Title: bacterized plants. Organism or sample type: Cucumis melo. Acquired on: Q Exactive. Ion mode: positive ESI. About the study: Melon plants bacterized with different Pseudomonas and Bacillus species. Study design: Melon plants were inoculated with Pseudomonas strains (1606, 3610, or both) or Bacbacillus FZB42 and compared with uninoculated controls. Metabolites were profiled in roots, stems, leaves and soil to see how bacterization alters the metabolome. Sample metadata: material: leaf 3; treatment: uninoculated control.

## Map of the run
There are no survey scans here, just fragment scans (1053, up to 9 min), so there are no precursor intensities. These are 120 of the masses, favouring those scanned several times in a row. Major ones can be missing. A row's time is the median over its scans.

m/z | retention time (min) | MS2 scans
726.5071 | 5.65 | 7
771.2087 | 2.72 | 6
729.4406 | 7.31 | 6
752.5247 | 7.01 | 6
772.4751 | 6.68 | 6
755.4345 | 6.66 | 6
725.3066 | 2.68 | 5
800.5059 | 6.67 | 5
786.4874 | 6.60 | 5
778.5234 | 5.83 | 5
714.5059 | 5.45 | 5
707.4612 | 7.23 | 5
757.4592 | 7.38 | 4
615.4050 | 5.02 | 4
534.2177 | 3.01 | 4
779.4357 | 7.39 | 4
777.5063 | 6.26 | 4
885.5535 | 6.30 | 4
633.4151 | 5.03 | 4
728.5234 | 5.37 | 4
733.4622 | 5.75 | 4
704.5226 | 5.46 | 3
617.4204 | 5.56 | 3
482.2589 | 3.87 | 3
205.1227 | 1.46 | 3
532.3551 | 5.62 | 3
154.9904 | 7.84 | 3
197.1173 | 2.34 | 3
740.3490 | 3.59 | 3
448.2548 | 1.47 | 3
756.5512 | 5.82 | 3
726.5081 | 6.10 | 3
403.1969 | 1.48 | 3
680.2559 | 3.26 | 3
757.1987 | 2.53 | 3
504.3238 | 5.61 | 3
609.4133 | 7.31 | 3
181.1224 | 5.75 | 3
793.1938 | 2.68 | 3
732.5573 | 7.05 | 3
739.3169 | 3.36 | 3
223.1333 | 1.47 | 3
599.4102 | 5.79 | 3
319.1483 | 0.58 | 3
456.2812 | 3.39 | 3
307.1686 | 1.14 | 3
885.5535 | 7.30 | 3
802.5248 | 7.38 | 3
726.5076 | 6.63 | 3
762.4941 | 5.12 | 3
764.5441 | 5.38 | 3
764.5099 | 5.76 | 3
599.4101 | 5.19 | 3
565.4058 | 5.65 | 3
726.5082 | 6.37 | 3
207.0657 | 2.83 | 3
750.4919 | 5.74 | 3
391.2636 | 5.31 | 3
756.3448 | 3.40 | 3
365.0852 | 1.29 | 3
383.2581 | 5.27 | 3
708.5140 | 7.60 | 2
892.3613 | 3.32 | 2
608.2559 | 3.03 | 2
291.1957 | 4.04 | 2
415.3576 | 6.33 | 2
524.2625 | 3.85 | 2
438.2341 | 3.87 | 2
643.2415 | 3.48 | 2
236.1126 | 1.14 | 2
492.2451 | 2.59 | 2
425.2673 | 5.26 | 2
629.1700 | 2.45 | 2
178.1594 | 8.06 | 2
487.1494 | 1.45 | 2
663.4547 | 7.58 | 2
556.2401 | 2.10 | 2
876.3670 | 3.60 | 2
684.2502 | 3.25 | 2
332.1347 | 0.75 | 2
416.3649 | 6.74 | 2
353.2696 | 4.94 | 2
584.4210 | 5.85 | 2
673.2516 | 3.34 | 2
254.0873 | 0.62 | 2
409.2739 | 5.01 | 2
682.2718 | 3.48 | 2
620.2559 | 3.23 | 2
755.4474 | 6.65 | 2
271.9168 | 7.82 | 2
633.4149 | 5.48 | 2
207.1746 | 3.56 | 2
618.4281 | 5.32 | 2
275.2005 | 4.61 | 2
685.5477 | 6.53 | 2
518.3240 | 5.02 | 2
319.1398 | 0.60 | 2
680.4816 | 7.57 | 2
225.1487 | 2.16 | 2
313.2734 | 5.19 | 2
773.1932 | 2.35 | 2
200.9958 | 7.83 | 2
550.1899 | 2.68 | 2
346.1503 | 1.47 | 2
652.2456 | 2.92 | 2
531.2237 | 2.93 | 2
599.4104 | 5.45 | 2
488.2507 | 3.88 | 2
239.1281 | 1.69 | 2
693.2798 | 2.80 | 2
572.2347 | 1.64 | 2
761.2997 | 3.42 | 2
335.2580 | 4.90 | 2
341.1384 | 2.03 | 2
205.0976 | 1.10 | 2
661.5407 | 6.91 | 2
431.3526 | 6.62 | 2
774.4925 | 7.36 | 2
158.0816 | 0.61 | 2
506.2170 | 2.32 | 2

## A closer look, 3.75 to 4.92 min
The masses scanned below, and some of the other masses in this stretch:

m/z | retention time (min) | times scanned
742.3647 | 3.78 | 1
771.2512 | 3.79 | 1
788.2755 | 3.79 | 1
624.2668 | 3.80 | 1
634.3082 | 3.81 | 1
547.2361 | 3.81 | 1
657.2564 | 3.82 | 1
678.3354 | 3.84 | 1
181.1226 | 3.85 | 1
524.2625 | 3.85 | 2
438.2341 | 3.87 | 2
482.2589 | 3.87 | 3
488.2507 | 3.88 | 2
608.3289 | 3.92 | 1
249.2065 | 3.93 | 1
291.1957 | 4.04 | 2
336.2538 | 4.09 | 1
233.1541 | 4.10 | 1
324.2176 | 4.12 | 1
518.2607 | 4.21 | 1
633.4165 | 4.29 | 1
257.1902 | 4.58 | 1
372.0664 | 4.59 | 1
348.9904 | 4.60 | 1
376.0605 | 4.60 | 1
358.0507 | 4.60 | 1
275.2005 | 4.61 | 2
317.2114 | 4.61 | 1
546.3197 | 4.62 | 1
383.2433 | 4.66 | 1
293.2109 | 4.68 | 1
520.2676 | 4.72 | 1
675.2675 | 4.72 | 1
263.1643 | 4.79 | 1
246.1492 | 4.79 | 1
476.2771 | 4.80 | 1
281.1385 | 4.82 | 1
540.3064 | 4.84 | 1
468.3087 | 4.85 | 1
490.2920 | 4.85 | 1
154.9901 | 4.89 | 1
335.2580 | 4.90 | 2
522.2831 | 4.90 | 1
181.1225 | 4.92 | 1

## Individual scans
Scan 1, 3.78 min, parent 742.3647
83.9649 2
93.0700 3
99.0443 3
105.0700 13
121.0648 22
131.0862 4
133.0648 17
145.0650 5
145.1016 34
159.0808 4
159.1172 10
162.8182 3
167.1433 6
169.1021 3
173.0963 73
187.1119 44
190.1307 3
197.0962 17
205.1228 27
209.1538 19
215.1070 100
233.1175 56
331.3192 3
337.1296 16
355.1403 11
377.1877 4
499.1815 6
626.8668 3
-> Likely formula C36H52O15 ([M+NH4]+, ion C36H56NO15+). (p = 0.76).
Peak formulas, by exact mass:
m/z 499.1815 C23H31O12+
m/z 355.1403 C17H23O8+
m/z 337.1296 C17H21O7+
m/z 233.1175 C14H17O3+
m/z 215.1070 C14H15O2+
m/z 209.1538 C13H21O2+
m/z 205.1228 C13H17O2+
m/z 197.0962 C14H13O+
m/z 187.1119 C13H15O+
m/z 173.0963 C12H13O+
m/z 167.1433 C11H19O+
m/z 159.1172 C12H15+
m/z 159.0808 C11H11O+
m/z 145.1016 C11H13+
m/z 145.0650 C10H9O+
m/z 133.0648 C9H9O+
m/z 121.0648 C8H9O+
m/z 105.0700 C8H9+

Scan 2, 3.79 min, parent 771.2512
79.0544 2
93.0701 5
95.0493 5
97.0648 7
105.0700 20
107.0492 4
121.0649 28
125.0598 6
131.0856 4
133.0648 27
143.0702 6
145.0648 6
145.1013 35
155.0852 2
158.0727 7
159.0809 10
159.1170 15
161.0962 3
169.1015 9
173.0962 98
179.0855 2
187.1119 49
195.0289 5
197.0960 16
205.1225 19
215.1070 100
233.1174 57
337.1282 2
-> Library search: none. Formula: undetermined. Small ions: 169.1015 C13H13+, 159.1170 C12H15+, 145.1013 C11H13+, 125.0598 C7H9O2+, 121.0649 C8H9O+, 105.0700 C8H9+, 97.0648 C6H9O+, 95.0493 C6H7O+, 93.0701 C7H9+.

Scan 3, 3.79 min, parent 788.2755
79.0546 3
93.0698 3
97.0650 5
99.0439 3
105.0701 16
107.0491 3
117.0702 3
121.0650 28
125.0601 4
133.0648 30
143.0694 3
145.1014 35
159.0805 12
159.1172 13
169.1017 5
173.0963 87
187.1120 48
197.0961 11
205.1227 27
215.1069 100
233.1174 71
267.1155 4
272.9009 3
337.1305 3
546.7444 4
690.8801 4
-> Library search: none. Formula: undetermined. Small ions: 169.1017 C13H13+, 159.1172 C12H15+, 145.1014 C11H13+, 121.0650 C8H9O+, 105.0701 C8H9+, 97.0650 C6H9O+.

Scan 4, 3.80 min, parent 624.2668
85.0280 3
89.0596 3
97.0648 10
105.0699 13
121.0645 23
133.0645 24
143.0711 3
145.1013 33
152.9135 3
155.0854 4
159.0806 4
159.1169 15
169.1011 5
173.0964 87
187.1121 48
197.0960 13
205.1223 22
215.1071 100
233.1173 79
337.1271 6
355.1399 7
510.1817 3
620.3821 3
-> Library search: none. Candidate ion formulas, none certain: C30H42NO13+ 0.67. If right, neutral C30H38O13, [M+NH4]+. If C30H42NO13+: fragments: 355.1399 C17H23O8+, 337.1271 C17H21O7+, 233.1173 C14H17O3+, 215.1071 C14H15O2+, 205.1223 C13H17O2+, 197.0960 C14H13O+, 187.1121 C13H15O+, 173.0964 C12H13O+, 169.1011 C13H13+, 159.1169 C12H15+, 159.0806 C11H11O+, 145.1013 C11H13+, 133.0645 C9H9O+, 121.0645 C8H9O+, 105.0699 C8H9+, 97.0648 C6H9O+.

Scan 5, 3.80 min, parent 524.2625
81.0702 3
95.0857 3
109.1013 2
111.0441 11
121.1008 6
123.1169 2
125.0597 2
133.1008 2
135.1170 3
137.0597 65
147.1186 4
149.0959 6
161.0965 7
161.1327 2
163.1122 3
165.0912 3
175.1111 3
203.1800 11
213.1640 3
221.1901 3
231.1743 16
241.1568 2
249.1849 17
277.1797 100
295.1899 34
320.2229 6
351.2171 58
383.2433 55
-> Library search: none. Candidate ion formulas, none certain: C23H43NO10P+ 0.46; C28H39NNaO7+ 0.10. Losses from the precursor: C2H8NO4P to 383.2433. Small ions: 121.1008 C9H13+, 111.0441 C6H7O2+.

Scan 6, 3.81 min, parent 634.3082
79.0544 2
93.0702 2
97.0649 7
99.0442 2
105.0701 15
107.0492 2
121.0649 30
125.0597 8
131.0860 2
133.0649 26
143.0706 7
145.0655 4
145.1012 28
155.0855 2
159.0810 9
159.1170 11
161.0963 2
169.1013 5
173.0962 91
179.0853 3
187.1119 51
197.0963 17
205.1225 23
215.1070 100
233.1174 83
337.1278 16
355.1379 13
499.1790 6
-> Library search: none. Candidate ion formulas, none certain: C29H48NO14+ 0.72. If right, neutral C29H44O14, [M+NH4]+. If C29H48NO14+: assigned product ions: 355.1379 C17H23O8+, 337.1278 C17H21O7+, 233.1174 C14H17O3+, 215.1070 C14H15O2+, 205.1225 C13H17O2+, 197.0963 C14H13O+, 187.1119 C13H15O+, 173.0962 C12H13O+, 169.1013 C13H13+, 159.1170 C12H15+, 159.0810 C11H11O+, 145.1012 C11H13+, 145.0655 C10H9O+, 143.0706 C7H11O3+, 133.0649 C9H9O+, 125.0597 C7H9O2+, 121.0649 C8H9O+, 105.0701 C8H9+, 97.0649 C6H9O+.

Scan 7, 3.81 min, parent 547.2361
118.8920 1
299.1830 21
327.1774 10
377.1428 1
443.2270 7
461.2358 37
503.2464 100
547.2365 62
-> Tentative composition C23H40NaO13+. (p = 0.59).
Peak formulas, by exact mass:
m/z 547.2365 precursor
m/z 503.2464 C22H40NaO11+ (loss of CO2)
m/z 461.2358 C20H38NaO10+ (loss of C3H2O3)
m/z 327.1774 C15H28NaO6+
m/z 299.1830 C14H28NaO5+

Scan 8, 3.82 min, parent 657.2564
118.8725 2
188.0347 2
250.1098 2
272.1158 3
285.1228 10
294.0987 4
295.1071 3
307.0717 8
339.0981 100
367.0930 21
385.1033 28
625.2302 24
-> Tentative composition C35H37N4O9+. (p = 0.77).
Peak formulas, by exact mass:
m/z 625.2302 C34H33N4O8+ (loss of CH4O)
m/z 385.1033 C19H17N2O7+
m/z 367.0930 C19H15N2O6+
m/z 339.0981 C18H15N2O5+
m/z 307.0717 C17H11N2O4+
m/z 285.1228 C16H17N2O3+

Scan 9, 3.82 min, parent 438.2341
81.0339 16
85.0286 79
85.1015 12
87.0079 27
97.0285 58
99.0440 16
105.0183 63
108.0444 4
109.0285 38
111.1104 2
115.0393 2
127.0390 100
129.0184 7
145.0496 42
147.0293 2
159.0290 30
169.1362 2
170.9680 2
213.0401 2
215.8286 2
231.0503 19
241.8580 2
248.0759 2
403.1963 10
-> Tentative composition C19H36NO10+. (p = 0.75).
Peak formulas, by exact mass:
m/z 403.1963 C19H31O9+ (loss of H2O + NH3)
m/z 231.0503 C9H11O7+
m/z 159.0290 C6H7O5+
m/z 145.0496 C6H9O4+
m/z 129.0184 C5H5O4+
m/z 127.0390 C6H7O3+
m/z 109.0285 C6H5O2+
m/z 105.0183 C3H5O4+
m/z 99.0440 C5H7O2+
m/z 97.0285 C5H5O2+
m/z 87.0079 C3H3O3+
m/z 85.1015 C6H13+
m/z 85.0286 C4H5O2+
m/z 81.0339 C5H5O+

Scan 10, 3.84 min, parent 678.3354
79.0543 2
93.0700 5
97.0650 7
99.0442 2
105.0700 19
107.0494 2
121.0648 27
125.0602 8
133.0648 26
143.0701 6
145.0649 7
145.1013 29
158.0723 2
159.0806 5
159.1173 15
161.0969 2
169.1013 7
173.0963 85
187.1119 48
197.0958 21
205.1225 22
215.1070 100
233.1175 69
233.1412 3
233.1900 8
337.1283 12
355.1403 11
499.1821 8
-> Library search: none. Candidate ion formulas, none certain: C31H52NO15+ 0.60. If right, neutral C31H48O15, [M+NH4]+. If C31H52NO15+: peaks explained: 355.1403 C17H23O8+, 337.1283 C17H21O7+, 233.1900 C16H25O+, 233.1175 C14H17O3+, 215.1070 C14H15O2+, 205.1225 C13H17O2+, 197.0958 C14H13O+, 187.1119 C13H15O+, 173.0963 C12H13O+, 169.1013 C13H13+, 159.1173 C12H15+, 159.0806 C11H11O+, 145.1013 C11H13+, 145.0649 C10H9O+, 143.0701 C7H11O3+, 133.0648 C9H9O+, 125.0602 C7H9O2+, 121.0648 C8H9O+, 105.0700 C8H9+, 97.0650 C6H9O+, 93.0700 C7H9+.

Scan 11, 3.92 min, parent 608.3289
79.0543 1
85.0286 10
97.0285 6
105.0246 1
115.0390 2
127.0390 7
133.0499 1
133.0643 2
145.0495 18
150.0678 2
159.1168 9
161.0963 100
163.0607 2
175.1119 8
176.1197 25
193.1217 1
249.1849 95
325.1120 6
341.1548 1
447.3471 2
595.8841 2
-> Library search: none. Candidate ion formulas, none certain: C28H50NO13+ 0.74. If right, neutral C28H46O13, [M+NH4]+. If C28H50NO13+: assigned ions: 325.1120 C12H21O10+, 249.1849 C16H25O2+, 175.1119 C12H15O+, 161.0963 C11H13O+, 159.1168 C12H15+, 145.0495 C6H9O4+, 127.0390 C6H7O3+, 97.0285 C5H5O2+, 85.0286 C4H5O2+.

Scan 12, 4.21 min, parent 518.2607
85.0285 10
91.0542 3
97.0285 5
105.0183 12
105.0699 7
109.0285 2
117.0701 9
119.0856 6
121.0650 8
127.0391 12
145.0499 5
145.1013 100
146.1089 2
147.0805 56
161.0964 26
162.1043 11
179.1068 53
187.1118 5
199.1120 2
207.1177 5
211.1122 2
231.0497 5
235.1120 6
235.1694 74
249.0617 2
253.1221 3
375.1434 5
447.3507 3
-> Likely formula C24H36O11 ([M+NH4]+, ion C24H40NO11+). (p = 0.81).
Peak formulas, by exact mass:
m/z 235.1694 C15H23O2+
m/z 235.1120 C17H15O+
m/z 231.0497 C9H11O7+
m/z 207.1177 C16H15+
m/z 187.1118 C13H15O+
m/z 179.1068 C11H15O2+
m/z 162.1043 C11H14O+•
m/z 161.0964 C11H13O+
m/z 147.0805 C10H11O+
m/z 145.1013 C11H13+
m/z 145.0499 C6H9O4+
m/z 127.0391 C6H7O3+
m/z 121.0650 C8H9O+
m/z 119.0856 C9H11+
m/z 117.0701 C9H9+
m/z 105.0699 C8H9+
m/z 105.0183 C3H5O4+
m/z 97.0285 C5H5O2+
m/z 85.0285 C4H5O2+

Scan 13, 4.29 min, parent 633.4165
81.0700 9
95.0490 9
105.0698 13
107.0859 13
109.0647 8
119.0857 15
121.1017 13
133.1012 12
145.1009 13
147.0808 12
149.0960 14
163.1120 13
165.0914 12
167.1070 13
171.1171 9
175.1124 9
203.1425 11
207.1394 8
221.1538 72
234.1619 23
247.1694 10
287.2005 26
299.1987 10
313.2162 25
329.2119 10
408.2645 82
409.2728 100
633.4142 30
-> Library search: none. Candidate ion formulas, none certain: C40H57O6+ 0.75. If right, neutral C40H56O6, [M+H]+. If C40H57O6+: assigned product ions: 409.2728 C27H37O3+, 329.2119 C21H29O3+, 313.2162 C21H29O2+, 287.2005 C19H27O2+, 247.1694 C16H23O2+, 221.1538 C14H21O2+, 203.1425 C14H19O+, 175.1124 C12H15O+, 171.1171 C13H15+, 167.1070 C10H15O2+, 165.0914 C10H13O2+, 163.1120 C11H15O+, 149.0960 C10H13O+, 147.0808 C10H11O+, 145.1009 C11H13+, 133.1012 C10H13+, 121.1017 C9H13+, 119.0857 C9H11+, 109.0647 C7H9O+, 107.0859 C8H11+, 105.0698 C8H9+, 95.0490 C6H7O+, 81.0700 C6H9+.

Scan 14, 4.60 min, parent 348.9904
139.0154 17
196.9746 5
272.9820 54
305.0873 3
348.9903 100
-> Likely Tris(1-chloro-2-propyl)phosphate, CC(CCl)OP(=O)(OC(C)CCl)OC(C)CCl or a close isomer (C9H18Cl3O4P, [M+Na]+). (p = 0.76).
Chance of each structure for C9H18Cl3O4P [M+Na]+:
Tris(1-chloro-2-propyl)phosphate, CC(CCl)OP(=O)(OC(C)CCl)OC(C)CCl 0.48
Tris(3-chloropropyl) phosphate, O=P(OCCCCl)(OCCCCl)OCCCCl 0.07
bis(1-chloropropan-2-yl) 2-chloropropyl phosphate, CC(Cl)COP(=O)(OC(C)CCl)OC(C)CCl 0.06
Tris(2-chloropropyl) phosphate, CC(Cl)COP(=O)(OCC(C)Cl)OCC(C)Cl 0.06
none of these 0.33

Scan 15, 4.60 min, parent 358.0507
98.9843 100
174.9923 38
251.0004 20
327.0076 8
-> Tentative composition C10H24Cl3NO4P+. (p = 0.78).
Peak formulas, by exact mass:
m/z 327.0076 C9H19Cl3O4P+ (loss of CH5N)
Chance of each structure for C10H20Cl3O4P [M+NH4]+:
CC(CCl)OP(=O)(OC(C)CCl)OC(C)CCCl (in silico) 0.06
O=P(OCCCCl)(OCCCCl)OCCCCCl (in silico) 0.05
CCC(Cl)COP(=O)(OCC(C)Cl)OCC(C)Cl (in silico) 0.05
none of these 0.84

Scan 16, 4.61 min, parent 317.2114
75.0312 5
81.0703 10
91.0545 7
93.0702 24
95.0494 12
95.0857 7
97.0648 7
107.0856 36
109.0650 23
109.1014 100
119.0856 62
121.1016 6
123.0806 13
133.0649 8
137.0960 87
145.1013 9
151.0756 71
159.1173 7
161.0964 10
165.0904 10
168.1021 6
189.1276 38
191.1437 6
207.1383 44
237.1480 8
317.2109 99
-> Likely formula C20H28O3 ([M+H]+, ion C20H29O3+). (p = 0.78).
Peak formulas, by exact mass:
m/z 317.2109 precursor
m/z 237.1480 C14H21O3+ (loss of C6H8)
m/z 207.1383 C13H19O2+
m/z 191.1437 C13H19O+
m/z 189.1276 C13H17O+
m/z 165.0904 C10H13O2+
m/z 161.0964 C11H13O+
m/z 159.1173 C12H15+
m/z 151.0756 C9H11O2+
m/z 145.1013 C11H13+
m/z 137.0960 C9H13O+
m/z 133.0649 C9H9O+
m/z 123.0806 C8H11O+
m/z 121.1016 C9H13+
m/z 119.0856 C9H11+
m/z 109.1014 C8H13+
m/z 109.0650 C7H9O+
m/z 107.0856 C8H11+
m/z 97.0648 C6H9O+
m/z 95.0857 C7H11+
m/z 95.0494 C6H7O+
m/z 93.0702 C7H9+
m/z 91.0545 C7H7+
m/z 81.0703 C6H9+
Chance of each structure for C20H28O3 [M+H]+:
hydroxyretinoate, CC(C=CC1=C(C)C(O)CCC1(C)C)=CC=CC(C)=CC(=O)O 0.18
CC(C=CC1=C(C)C(=O)C(O)CC1(C)C)=CC=CC(C)=CCO 0.07
CC(C=CC=C(C)C=CC(=O)C1(C)CC(O)CC1(C)C)=CC=O 0.05
CC(C=CC=C(C)C=CC12OC1(C)CC(O)CC2(C)C)=CC=O (in silico) 0.03
none of these 0.67

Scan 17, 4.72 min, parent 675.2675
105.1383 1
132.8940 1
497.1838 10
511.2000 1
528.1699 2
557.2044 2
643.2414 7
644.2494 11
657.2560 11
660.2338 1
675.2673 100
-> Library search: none. Candidate ion formulas, none certain: C35H39N4O10+ 0.18. Losses from the precursor: H2O to 657.2560, CH4O to 643.2414.

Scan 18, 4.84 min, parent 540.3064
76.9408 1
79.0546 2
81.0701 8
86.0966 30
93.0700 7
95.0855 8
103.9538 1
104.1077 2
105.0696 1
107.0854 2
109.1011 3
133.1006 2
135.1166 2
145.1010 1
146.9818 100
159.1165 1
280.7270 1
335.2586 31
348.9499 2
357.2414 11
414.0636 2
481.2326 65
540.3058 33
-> Tentatively the lipid LPC 18:3 (C26H48NO7P, [M+Na]+). (p = 0.64).
Peak formulas, by exact mass:
m/z 540.3058 precursor
m/z 481.2326 C23H39NaO7P+ (loss of C3H9N)
m/z 335.2586 C21H35O3+
m/z 146.9818 C2H5NaO4P+
m/z 95.0855 C7H11+
m/z 93.0700 C7H9+
m/z 86.0966 C5H12N+
m/z 81.0701 C6H9+

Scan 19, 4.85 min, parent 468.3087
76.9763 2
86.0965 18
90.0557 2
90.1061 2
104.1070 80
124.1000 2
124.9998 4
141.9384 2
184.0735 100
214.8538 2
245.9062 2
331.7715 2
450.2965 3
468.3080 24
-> LPC 14:0, C22H46NO7P, [M+H]+; lysophosphatidylcholine by its class-specific fragments.
Peak formulas, by exact mass:
m/z 468.3080 precursor
m/z 184.0735 C5H15NO4P+
m/z 104.1070 C5H14NO+
m/z 86.0965 C5H12N+

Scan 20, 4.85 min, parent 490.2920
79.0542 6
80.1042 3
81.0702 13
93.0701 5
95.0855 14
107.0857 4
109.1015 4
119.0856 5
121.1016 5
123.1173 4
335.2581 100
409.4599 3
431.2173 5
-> Comes out with scan 19, and together they fit one molecule, C22H46NO7P, as [M+H]+ there and [M+Na]+ here. Going by this scan only: Tentative composition C24H45NO7P+. This scan alone may not settle the call. (p = 0.82).
Peak formulas, by exact mass:
m/z 335.2581 C21H35O3+
m/z 121.1016 C9H13+
m/z 119.0856 C9H11+
m/z 109.1015 C8H13+
m/z 95.0855 C7H11+
m/z 93.0701 C7H9+
m/z 81.0702 C6H9+
m/z 79.0542 C6H7+

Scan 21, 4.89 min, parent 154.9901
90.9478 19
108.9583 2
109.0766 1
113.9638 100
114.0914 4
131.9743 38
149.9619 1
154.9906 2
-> Reads as inorganic or metal-containing ion. (p = 0.80)

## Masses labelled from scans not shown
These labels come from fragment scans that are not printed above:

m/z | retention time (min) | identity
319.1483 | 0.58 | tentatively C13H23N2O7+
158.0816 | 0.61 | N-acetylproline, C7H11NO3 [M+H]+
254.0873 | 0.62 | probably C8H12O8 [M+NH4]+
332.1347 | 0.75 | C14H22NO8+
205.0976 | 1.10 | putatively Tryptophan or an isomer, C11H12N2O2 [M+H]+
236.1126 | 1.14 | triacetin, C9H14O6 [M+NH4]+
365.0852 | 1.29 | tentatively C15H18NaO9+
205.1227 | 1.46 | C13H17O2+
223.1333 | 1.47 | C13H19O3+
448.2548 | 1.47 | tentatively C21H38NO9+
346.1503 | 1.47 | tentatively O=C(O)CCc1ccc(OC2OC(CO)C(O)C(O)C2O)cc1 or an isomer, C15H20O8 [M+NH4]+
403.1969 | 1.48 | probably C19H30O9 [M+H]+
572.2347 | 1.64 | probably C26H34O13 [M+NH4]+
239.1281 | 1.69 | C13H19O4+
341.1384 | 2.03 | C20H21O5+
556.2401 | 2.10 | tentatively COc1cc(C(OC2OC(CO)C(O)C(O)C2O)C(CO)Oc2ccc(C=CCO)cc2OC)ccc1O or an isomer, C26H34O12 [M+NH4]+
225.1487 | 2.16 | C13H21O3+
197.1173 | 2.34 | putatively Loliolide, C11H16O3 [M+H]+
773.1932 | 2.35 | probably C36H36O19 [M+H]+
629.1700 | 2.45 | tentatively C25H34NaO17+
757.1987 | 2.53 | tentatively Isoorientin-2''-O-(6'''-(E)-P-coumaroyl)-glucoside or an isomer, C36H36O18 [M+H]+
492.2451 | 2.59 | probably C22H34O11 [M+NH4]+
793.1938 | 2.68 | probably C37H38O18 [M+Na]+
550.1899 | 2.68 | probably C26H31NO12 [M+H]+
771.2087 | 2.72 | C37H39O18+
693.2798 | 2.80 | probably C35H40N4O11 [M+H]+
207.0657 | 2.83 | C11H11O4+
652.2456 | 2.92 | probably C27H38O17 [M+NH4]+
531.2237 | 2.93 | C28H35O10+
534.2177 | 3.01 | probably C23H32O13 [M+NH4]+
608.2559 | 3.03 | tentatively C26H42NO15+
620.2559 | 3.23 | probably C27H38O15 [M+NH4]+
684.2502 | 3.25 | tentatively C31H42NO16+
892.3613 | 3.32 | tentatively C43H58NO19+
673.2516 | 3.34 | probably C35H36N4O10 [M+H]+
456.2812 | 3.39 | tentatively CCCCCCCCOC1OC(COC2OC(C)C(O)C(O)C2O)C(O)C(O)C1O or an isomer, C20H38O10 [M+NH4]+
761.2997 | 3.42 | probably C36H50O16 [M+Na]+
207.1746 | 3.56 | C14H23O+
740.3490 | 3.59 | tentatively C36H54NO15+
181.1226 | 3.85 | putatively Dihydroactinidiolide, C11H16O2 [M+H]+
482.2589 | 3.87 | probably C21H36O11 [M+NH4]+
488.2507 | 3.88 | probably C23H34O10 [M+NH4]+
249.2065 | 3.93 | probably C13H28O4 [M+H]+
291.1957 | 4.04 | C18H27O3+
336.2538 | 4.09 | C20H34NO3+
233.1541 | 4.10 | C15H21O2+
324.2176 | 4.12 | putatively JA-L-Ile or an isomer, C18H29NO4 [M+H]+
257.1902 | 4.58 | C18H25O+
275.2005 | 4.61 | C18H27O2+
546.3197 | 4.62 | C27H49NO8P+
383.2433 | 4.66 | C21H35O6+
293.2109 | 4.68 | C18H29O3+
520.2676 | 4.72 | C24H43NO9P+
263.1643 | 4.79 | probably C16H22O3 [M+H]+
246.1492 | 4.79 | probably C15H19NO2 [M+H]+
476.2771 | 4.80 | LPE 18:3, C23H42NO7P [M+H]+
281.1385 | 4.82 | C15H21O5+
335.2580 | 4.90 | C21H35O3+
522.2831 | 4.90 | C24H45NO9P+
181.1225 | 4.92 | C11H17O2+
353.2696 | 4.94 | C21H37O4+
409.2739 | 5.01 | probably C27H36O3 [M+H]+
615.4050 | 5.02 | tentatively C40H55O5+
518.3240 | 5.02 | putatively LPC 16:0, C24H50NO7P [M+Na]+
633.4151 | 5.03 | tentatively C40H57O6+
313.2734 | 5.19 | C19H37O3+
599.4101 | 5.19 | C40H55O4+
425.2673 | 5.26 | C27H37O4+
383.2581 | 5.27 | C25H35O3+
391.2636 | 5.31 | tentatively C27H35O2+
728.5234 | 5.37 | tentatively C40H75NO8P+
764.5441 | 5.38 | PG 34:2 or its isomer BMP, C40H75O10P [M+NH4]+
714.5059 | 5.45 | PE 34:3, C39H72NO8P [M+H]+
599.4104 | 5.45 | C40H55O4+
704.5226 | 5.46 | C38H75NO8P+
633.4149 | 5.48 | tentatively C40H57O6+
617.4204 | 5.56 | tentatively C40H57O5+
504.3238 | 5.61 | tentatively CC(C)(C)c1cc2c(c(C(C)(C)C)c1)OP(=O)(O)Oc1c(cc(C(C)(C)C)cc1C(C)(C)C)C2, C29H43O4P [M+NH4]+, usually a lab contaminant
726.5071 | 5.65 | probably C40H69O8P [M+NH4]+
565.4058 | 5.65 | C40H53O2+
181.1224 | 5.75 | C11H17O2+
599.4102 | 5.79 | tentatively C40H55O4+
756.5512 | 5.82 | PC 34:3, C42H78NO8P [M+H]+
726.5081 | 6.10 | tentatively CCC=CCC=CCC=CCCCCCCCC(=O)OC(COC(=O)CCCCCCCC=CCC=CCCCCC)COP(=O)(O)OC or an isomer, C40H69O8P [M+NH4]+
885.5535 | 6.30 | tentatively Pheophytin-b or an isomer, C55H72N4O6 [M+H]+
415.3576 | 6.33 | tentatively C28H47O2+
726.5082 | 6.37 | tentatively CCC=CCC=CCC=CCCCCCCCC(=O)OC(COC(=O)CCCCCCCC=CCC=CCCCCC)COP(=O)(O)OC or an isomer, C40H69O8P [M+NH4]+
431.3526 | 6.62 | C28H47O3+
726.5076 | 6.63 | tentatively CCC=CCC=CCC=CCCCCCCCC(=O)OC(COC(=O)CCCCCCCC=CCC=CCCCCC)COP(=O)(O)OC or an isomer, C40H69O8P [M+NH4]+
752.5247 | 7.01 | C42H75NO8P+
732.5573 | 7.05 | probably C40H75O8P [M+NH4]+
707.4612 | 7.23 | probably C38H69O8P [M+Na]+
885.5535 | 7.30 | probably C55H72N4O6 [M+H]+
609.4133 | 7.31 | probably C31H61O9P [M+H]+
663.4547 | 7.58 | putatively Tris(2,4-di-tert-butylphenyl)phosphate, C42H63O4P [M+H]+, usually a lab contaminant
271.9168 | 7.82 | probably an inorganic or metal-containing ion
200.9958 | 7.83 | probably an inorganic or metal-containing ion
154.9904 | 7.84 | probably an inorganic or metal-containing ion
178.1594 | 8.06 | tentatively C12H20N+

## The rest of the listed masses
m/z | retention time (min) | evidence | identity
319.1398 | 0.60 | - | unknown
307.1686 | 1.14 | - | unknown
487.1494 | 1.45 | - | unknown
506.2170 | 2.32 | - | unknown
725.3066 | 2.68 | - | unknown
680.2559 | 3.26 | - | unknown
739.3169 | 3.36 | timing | probably [M+H]+ of the molecule that gives 761.2997 (C36H50O16)
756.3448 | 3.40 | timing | probably [M+NH4]+ of the molecule that gives 761.2997 (C36H50O16)
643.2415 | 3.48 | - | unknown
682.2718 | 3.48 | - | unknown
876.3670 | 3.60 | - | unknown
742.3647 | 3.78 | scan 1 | probably C36H52O15 [M+NH4]+
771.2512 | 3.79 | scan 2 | unknown
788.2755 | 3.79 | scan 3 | unknown
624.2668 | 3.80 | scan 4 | unknown
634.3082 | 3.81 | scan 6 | unknown
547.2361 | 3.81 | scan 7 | tentatively C23H40NaO13+
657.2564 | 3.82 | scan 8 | tentatively C35H37N4O9+
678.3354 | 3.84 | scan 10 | unknown
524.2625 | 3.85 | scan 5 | unknown
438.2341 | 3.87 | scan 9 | tentatively C19H36NO10+
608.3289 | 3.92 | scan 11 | unknown
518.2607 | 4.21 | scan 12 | probably C24H36O11 [M+NH4]+
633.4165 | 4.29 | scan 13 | unknown
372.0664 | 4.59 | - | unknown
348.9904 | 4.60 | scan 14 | likely Tris(1-chloro-2-propyl)phosphate or an isomer, C9H18Cl3O4P [M+Na]+, usually a lab contaminant
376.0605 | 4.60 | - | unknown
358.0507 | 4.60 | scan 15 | tentatively C10H24Cl3NO4P+
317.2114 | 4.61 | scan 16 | probably C20H28O3 [M+H]+
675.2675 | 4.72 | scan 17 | unknown
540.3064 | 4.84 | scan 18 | tentatively LPC 18:3, C26H48NO7P [M+Na]+
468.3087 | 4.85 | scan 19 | LPC 14:0, C22H46NO7P [M+H]+
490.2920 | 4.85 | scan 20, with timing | tentatively C24H45NO7P+, though it may just be [M+Na]+ of the molecule that gives 468.3087 (LPC 14:0)
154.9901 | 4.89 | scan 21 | probably an inorganic or metal-containing ion
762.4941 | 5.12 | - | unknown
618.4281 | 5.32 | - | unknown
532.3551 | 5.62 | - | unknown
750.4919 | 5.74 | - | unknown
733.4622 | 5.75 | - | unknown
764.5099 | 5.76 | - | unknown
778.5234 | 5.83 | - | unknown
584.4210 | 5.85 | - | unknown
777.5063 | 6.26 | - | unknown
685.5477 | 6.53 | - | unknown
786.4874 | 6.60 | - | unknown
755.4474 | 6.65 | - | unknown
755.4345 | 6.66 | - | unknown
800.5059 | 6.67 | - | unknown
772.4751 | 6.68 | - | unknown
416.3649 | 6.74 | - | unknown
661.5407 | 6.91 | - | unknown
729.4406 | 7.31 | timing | probably [M+2Na-H]+ of the molecule that gives 707.4612 (C38H69O8P)
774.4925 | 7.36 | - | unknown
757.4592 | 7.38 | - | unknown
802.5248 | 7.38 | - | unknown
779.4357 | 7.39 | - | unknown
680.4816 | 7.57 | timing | probably [M+NH4]+ of the molecule that gives 663.4547 (putatively Tris(2,4-di-tert-butylphenyl)phosphate), usually a lab contaminant
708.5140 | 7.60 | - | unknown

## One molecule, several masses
- At 3.42 min, 3 masses probably come from one molecule, C36H50O16: 761.2997 [M+Na]+, 739.3169 [M+H]+ and 756.3448 [M+NH4]+.
- At 7.23 min, 2 masses probably come from one molecule, C38H69O8P: 707.4612 [M+Na]+ and 729.4406 [M+2Na-H]+.
- At 7.58 min, 2 masses probably come from one molecule, putatively Tris(2,4-di-tert-butylphenyl)phosphate (C42H63O4P), usually a lab contaminant: 663.4547 [M+H]+ and 680.4816 [M+NH4]+.